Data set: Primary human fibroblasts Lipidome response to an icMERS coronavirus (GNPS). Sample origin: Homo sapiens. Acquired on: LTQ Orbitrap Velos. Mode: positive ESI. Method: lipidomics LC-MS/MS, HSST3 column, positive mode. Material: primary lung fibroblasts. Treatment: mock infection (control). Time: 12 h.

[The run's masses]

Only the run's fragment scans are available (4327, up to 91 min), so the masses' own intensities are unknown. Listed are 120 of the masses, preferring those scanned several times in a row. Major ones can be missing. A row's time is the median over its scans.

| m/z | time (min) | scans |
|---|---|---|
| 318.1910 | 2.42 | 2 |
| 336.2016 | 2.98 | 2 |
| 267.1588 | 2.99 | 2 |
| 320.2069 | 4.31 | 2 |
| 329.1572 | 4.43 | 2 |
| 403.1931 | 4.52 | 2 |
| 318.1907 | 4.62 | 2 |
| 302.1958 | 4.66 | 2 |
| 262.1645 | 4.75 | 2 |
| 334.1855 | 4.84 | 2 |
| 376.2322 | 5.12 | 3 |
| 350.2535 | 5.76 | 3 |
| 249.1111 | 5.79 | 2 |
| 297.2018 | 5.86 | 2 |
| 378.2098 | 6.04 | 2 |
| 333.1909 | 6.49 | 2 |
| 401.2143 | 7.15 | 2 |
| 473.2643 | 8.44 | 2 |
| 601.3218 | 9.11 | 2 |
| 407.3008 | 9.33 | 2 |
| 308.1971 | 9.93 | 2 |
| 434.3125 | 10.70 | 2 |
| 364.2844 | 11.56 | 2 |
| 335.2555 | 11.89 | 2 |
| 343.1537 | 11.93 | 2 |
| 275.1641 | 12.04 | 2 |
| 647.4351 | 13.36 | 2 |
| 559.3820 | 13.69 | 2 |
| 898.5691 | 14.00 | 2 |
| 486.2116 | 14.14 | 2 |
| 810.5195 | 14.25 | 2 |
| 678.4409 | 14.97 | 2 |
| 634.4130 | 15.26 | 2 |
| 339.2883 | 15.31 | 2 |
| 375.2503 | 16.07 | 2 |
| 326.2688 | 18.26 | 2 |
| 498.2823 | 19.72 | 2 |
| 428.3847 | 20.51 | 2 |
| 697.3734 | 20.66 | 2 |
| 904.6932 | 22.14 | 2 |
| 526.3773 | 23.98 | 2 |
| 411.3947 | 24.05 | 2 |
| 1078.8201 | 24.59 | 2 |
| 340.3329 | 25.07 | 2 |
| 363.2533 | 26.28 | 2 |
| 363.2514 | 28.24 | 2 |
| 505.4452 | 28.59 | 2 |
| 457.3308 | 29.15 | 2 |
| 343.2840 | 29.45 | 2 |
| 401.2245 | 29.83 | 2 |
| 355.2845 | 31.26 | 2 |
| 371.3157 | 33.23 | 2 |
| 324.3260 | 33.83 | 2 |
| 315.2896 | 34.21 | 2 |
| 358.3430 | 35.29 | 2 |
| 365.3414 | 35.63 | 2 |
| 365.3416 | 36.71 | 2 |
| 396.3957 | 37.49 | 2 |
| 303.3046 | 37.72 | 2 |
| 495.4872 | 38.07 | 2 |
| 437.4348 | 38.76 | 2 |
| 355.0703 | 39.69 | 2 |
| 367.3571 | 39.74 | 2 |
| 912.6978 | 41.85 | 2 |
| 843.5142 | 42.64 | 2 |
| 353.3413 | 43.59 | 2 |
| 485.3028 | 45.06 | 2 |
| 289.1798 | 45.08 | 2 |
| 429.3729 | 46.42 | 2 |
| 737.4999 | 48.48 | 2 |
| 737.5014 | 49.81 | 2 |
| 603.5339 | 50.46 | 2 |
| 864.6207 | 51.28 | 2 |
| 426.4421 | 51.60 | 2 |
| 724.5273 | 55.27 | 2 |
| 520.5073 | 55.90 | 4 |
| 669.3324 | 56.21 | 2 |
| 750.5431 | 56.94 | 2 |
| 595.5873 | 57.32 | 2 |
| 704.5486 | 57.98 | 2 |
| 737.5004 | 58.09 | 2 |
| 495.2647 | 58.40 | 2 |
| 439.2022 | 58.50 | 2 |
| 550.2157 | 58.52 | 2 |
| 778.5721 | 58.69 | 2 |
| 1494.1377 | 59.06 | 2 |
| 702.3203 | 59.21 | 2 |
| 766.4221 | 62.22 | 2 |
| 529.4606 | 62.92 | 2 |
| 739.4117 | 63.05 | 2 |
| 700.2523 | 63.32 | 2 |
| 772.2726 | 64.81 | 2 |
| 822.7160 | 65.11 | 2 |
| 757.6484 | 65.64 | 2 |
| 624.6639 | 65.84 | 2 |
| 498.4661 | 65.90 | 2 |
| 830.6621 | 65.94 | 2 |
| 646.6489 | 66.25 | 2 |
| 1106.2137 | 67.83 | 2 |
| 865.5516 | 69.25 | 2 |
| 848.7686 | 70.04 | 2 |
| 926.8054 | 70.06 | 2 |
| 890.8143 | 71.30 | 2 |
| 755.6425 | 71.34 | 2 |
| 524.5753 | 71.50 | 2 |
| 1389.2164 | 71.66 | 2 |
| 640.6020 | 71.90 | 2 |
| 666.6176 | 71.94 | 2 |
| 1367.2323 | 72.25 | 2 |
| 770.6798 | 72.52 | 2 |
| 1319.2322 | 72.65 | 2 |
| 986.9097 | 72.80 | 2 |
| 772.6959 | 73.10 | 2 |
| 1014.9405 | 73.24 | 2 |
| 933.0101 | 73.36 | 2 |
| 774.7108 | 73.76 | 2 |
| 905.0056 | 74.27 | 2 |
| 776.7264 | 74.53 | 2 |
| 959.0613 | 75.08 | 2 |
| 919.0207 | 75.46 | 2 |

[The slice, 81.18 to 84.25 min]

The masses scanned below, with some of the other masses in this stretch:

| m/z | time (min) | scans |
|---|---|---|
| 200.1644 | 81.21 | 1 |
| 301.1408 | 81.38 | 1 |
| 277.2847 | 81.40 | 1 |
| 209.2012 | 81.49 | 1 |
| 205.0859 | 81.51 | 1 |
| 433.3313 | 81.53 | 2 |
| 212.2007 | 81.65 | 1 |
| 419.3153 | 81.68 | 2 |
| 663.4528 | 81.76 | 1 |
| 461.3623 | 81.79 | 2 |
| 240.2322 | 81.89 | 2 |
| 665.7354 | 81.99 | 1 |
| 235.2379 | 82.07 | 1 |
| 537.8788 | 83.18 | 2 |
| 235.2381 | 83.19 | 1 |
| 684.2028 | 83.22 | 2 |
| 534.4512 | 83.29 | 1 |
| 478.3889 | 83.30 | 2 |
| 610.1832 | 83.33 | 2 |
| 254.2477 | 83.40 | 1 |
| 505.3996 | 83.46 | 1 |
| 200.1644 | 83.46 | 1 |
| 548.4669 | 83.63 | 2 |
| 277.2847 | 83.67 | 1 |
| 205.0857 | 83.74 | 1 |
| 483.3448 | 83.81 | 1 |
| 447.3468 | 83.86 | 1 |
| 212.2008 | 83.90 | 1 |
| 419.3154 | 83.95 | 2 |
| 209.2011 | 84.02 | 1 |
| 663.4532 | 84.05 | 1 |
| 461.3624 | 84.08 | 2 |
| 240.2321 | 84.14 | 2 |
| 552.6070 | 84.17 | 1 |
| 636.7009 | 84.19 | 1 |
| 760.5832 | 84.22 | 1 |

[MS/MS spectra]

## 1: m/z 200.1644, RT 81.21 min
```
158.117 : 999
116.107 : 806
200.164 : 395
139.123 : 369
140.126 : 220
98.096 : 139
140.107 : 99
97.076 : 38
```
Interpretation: Likely formula C11H21NO2 ([M+H]+, ion C11H22NO2+).
Peaks: 98.096 C6H12N+; 116.107 C6H14NO+ (C5H8O lost); 140.107 C8H14NO+ (C3H8O lost); 158.117 C8H16NO2+ (C3H6 lost); 200.164 C11H22NO2+ precursor

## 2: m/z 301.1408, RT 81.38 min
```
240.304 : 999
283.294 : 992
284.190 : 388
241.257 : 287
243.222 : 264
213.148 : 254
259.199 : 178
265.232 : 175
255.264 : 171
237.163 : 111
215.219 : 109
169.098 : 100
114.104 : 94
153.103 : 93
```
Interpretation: Ion formula probably C16H22NaO4+. This scan alone may not settle the call.

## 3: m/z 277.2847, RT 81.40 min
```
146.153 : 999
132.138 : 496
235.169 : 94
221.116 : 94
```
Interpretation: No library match. No confident formula. Small ions: 146.153 C8H20NO+, 132.138 C7H18NO+.

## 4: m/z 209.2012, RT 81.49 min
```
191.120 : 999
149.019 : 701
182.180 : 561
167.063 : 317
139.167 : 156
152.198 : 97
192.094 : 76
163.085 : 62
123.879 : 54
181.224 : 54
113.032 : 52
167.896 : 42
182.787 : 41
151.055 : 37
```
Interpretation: Ion formula C13H25N2+; adduct and structure open. This scan alone may not settle the call. Some main peaks are unassigned, so the spectrum may be mixed.

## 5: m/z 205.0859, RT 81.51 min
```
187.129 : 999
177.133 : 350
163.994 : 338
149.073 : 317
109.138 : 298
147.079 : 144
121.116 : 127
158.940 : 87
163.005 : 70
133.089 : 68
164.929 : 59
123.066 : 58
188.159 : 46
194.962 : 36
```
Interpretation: Ion formula probably C12H13O3+. This scan alone may not settle the call. Some main peaks are unassigned, so the spectrum may be mixed.

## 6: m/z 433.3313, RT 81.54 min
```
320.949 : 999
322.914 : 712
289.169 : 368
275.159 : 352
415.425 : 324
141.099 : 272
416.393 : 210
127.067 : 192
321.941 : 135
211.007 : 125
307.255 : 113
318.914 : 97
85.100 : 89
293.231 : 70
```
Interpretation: Ion formula probably C27H45O4+. Some main peaks are unassigned, so the spectrum may be mixed.

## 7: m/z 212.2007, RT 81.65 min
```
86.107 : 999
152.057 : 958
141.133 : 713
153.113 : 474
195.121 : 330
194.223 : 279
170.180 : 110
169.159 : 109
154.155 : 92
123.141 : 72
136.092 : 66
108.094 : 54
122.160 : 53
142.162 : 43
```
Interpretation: Ion formula probably C13H26NO+. Some main peaks are unassigned, so the spectrum may be mixed.

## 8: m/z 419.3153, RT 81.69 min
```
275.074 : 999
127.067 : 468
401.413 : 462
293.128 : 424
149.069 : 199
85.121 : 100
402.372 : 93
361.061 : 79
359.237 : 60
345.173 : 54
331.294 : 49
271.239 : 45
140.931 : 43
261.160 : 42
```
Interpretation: Ion formula probably C26H43O4+. This scan alone may not settle the call. Some main peaks are unassigned, so the spectrum may be mixed.

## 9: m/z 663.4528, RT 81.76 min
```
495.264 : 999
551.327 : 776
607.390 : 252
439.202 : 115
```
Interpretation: Likely Tris(2,4-di-tert-butylphenyl)phosphate, CC(C)(C)c1ccc(OP(=O)(Oc2ccc(C(C)(C)C)cc2C(C)(C)C)Oc2ccc(C(C)(C)C)cc2C(C)(C)C)c(C(C)(C)C)c1 or a close isomer (C42H63O4P, [M+H]+). Likely class: Organic phosphoric acids and derivatives.
Candidates for C42H63O4P [M+H]+, with the chance of each: Tris(2,4-di-tert-butylphenyl)phosphate, CC(C)(C)c1ccc(OP(=O)(Oc2ccc(C(C)(C)C)cc2C(C)(C)C)Oc2ccc(C(C)(C)C)cc2C(C)(C)C)c(C(C)(C)C)c1, p=49%; tris(3,5-ditert-butylphenyl) phosphate, CC(C)(C)c1cc(OP(=O)(Oc2cc(C(C)(C)C)cc(C(C)(C)C)c2)Oc2cc(C(C)(C)C)cc(C(C)(C)C)c2)cc(C(C)(C)C)c1, p=4%; none of these, p=47%
Peaks: 439.202 C26H32O4P+; 495.264 C30H40O4P+; 551.327 C34H48O4P+; 607.390 C38H56O4P+ (C4H8 lost)

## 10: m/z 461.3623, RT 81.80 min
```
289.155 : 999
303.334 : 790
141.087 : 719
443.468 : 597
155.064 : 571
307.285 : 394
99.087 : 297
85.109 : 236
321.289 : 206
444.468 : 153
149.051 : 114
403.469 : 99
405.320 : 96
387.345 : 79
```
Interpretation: Ion formula probably C29H49O4+. This scan alone may not settle the call. Some main peaks are unassigned, so the spectrum may be mixed.

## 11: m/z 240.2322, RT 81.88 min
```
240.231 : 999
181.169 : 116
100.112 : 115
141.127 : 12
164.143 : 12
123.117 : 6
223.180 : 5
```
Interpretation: Ion formula probably C15H30NO+.

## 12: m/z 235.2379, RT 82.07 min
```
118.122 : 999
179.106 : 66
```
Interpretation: Ion formula C12H31N2O2+; adduct and structure open.
Peaks: 118.122 C6H16NO+

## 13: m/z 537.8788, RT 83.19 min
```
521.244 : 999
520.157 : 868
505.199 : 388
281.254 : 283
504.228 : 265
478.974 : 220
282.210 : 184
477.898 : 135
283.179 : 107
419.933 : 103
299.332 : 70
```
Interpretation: Reads as inorganic or metal-containing ion. This scan alone may not settle the call.

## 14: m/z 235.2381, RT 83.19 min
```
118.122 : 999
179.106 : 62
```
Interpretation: Ion formula C12H31N2O2+; adduct and structure open.
Peaks: 118.122 C6H16NO+

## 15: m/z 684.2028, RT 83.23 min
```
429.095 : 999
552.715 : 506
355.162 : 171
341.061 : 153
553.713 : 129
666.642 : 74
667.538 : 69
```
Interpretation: Reads as siloxane background ion. This scan alone may not settle the call.

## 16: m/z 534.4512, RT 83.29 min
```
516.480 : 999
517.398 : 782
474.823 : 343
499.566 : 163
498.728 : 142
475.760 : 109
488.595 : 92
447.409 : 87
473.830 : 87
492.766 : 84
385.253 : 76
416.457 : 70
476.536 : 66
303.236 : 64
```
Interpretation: Ion formula probably C33H60NO4+. This scan alone may not settle the call.

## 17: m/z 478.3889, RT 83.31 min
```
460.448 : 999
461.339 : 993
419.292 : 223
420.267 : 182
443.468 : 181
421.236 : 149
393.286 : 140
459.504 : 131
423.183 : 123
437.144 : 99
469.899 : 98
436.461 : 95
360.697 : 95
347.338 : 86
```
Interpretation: Ion formula probably C29H52NO4+. Some main peaks are unassigned, so the spectrum may be mixed.

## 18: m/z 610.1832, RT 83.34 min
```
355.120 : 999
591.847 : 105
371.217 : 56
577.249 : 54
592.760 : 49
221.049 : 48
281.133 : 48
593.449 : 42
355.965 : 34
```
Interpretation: Reads as siloxane background ion. This scan alone may not settle the call.

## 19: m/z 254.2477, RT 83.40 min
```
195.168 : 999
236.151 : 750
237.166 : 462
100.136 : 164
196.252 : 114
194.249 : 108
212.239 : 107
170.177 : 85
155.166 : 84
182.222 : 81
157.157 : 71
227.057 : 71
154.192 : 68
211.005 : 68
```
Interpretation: Ion formula probably C16H32NO+. Some main peaks are unassigned, so the spectrum may be mixed.

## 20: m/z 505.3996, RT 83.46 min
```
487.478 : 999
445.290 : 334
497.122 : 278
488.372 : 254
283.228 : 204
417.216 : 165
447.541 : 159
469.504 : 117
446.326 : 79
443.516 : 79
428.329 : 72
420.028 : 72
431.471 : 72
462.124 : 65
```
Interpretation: Ion formula probably C30H53N2O4+.

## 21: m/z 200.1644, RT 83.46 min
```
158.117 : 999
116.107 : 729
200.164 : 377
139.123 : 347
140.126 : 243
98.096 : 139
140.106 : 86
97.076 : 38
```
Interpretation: Likely formula C11H21NO2 ([M+H]+, ion C11H22NO2+).
Peaks: 98.096 C6H12N+; 116.107 C6H14NO+ (C5H8O lost); 140.106 C8H14NO+ (C3H8O lost); 158.117 C8H16NO2+ (C3H6 lost); 200.164 C11H22NO2+ precursor

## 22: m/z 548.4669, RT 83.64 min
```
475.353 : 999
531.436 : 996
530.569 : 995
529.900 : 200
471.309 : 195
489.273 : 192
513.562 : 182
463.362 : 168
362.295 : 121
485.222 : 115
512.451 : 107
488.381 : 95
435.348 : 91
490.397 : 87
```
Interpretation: Ion formula probably C34H62NO4+. This scan alone may not settle the call.

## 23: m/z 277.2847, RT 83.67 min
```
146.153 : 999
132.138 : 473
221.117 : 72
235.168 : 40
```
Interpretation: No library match. No confident formula. Small ions: 146.153 C8H20NO+, 132.138 C7H18NO+.

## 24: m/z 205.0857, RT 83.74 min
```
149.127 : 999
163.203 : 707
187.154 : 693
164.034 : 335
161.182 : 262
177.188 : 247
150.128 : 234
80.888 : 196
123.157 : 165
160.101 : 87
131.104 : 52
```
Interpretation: Ion formula probably C12H13O3+. Possibly formed in the source. Some main peaks are unassigned, so the spectrum may be mixed.

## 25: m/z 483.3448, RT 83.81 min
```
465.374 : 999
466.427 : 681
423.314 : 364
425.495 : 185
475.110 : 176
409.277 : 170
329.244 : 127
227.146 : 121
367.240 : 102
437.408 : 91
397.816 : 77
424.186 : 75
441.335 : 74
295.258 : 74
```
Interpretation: Ion formula probably C29H48NaO4+. Another ion of the same compound would help confirm this.

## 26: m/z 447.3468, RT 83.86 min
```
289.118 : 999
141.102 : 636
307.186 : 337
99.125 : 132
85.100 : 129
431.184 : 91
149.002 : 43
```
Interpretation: Ion formula probably C28H47O4+. This scan alone may not settle the call. Some main peaks are unassigned, so the spectrum may be mixed.

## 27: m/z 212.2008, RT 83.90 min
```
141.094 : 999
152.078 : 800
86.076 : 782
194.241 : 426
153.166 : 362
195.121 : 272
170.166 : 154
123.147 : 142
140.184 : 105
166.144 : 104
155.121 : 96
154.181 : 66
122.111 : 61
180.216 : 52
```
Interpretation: Ion formula probably C13H26NO+. Some main peaks are unassigned, so the spectrum may be mixed.

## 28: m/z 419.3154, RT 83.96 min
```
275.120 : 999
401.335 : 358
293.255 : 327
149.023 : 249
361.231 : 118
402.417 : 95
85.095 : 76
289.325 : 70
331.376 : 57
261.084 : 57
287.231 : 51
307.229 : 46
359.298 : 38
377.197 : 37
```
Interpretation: Ion formula probably C26H43O4+. Some main peaks are unassigned, so the spectrum may be mixed.

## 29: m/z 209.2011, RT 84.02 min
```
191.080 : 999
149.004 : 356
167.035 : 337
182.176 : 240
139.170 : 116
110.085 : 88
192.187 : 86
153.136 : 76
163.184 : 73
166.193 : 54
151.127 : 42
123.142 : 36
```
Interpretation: Ion formula C13H25N2+; adduct and structure open. This scan alone may not settle the call. Some main peaks are unassigned, so the spectrum may be mixed.

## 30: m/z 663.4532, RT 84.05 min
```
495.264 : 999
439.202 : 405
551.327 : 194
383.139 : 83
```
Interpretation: [M+H]+ of Tris(2,4-di-tert-butylphenyl)phosphate (C42H63O4P); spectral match. CC(C)(C)c1ccc(OP(=O)(Oc2ccc(C(C)(C)C)cc2C(C)(C)C)Oc2ccc(C(C)(C)C)cc2C(C)(C)C)c(C(C)(C)C)c1 No standard was run, so an isomer is possible. Compound class: Organic phosphoric acids and derivatives.
Peaks: 383.139 C22H24O4P+; 439.202 C26H32O4P+; 495.264 C30H40O4P+; 551.327 C34H48O4P+

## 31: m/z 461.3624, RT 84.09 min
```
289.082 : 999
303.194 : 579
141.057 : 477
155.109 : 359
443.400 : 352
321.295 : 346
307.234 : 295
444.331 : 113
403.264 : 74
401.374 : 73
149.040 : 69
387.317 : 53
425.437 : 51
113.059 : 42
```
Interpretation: Ion formula probably C29H49O4+. This scan alone may not settle the call. Some main peaks are unassigned, so the spectrum may be mixed.

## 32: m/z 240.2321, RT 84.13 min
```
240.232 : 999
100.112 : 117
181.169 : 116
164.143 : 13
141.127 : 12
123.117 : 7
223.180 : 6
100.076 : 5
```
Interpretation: Ion formula probably C15H30NO+.

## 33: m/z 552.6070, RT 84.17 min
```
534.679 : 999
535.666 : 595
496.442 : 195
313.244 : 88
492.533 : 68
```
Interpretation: Ion formula probably C37H78NO+.

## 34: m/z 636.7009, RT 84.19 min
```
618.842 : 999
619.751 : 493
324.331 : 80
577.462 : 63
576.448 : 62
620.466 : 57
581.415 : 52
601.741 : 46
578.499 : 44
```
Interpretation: Ion formula probably C43H90NO+.

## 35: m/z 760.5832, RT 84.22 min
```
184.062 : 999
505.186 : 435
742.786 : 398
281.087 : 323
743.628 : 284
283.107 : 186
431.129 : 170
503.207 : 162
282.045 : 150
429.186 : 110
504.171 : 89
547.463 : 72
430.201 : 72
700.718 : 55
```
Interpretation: Ion formula probably C42H83NO8P+. Some main peaks are unassigned, so the spectrum may be mixed.

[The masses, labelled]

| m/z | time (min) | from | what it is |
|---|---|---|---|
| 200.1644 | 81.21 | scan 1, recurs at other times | probably C11H21NO2 [M+H]+ (perhaps background, or a peak's tail) |
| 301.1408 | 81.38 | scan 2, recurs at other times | tentatively C16H22NaO4+ (perhaps background, or a peak's tail) |
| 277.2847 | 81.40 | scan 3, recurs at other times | unassigned (perhaps background, or a peak's tail) |
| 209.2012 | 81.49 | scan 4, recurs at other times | probably C13H25N2+ (the spectrum may be mixed) (perhaps background, or a peak's tail) |
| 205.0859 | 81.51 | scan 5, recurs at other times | tentatively C12H13O3+ (the spectrum may be mixed) (perhaps background, or a peak's tail) |
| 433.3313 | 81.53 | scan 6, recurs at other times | tentatively C27H45O4+ (the spectrum may be mixed) (perhaps background, or a peak's tail) |
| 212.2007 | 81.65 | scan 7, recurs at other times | tentatively C13H26NO+ (the spectrum may be mixed) (perhaps background, or a peak's tail) |
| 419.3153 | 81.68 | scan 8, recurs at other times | tentatively C26H43O4+ (the spectrum may be mixed) (perhaps background, or a peak's tail) |
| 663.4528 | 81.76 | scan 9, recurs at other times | likely Tris(2,4-di-tert-butylphenyl)phosphate or an isomer, C42H63O4P [M+H]+, usually a lab contaminant (perhaps background, or a peak's tail) |
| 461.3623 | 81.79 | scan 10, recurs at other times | tentatively C29H49O4+ (the spectrum may be mixed) (perhaps background, or a peak's tail) |
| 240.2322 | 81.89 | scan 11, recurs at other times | tentatively C15H30NO+ (perhaps background, or a peak's tail) |
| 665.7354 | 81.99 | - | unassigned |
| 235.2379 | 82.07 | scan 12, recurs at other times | C12H31N2O2+ (perhaps background, or a peak's tail) |
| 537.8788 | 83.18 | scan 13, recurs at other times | probably an inorganic or metal-containing ion (perhaps background, or a peak's tail) |
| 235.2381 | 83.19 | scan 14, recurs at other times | C12H31N2O2+ (perhaps background, or a peak's tail) |
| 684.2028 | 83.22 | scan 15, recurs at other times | probably a siloxane background ion (perhaps background, or a peak's tail) |
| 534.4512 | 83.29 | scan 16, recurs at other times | tentatively C33H60NO4+ (perhaps background, or a peak's tail) |
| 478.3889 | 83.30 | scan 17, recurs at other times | tentatively C29H52NO4+ (the spectrum may be mixed) (perhaps background, or a peak's tail) |
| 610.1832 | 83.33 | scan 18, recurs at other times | probably a siloxane background ion (perhaps background, or a peak's tail) |
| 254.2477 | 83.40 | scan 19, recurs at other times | tentatively C16H32NO+ (the spectrum may be mixed) (perhaps background, or a peak's tail) |
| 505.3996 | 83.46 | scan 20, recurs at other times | tentatively C30H53N2O4+ (perhaps background, or a peak's tail) |
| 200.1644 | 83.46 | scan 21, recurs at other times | probably C11H21NO2 [M+H]+ (perhaps background, or a peak's tail) |
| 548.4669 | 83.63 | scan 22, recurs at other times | tentatively C34H62NO4+ (perhaps background, or a peak's tail) |
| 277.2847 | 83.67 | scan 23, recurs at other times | unassigned (perhaps background, or a peak's tail) |
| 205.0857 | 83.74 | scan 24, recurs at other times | tentatively C12H13O3+ (the spectrum may be mixed) (perhaps background, or a peak's tail) |
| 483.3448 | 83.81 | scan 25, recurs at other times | tentatively C29H48NaO4+ (perhaps background, or a peak's tail) |
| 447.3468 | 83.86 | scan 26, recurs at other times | tentatively C28H47O4+ (the spectrum may be mixed) (perhaps background, or a peak's tail) |
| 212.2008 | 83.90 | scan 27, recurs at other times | tentatively C13H26NO+ (the spectrum may be mixed) (perhaps background, or a peak's tail) |
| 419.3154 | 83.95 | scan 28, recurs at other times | tentatively C26H43O4+ (the spectrum may be mixed) (perhaps background, or a peak's tail) |
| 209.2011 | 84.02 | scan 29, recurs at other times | probably C13H25N2+ (the spectrum may be mixed) (perhaps background, or a peak's tail) |
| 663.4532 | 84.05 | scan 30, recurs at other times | putatively Tris(2,4-di-tert-butylphenyl)phosphate, C42H63O4P [M+H]+, usually a lab contaminant (perhaps background, or a peak's tail) |
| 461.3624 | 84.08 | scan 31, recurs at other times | tentatively C29H49O4+ (the spectrum may be mixed) (perhaps background, or a peak's tail) |
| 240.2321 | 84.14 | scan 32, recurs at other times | tentatively C15H30NO+ (perhaps background, or a peak's tail) |
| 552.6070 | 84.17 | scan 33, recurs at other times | tentatively C37H78NO+ (perhaps background, or a peak's tail) |
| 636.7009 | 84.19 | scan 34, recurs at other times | tentatively C43H90NO+ (perhaps background, or a peak's tail) |
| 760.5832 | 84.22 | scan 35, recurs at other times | tentatively C42H83NO8P+ (the spectrum may be mixed) (perhaps background, or a peak's tail) |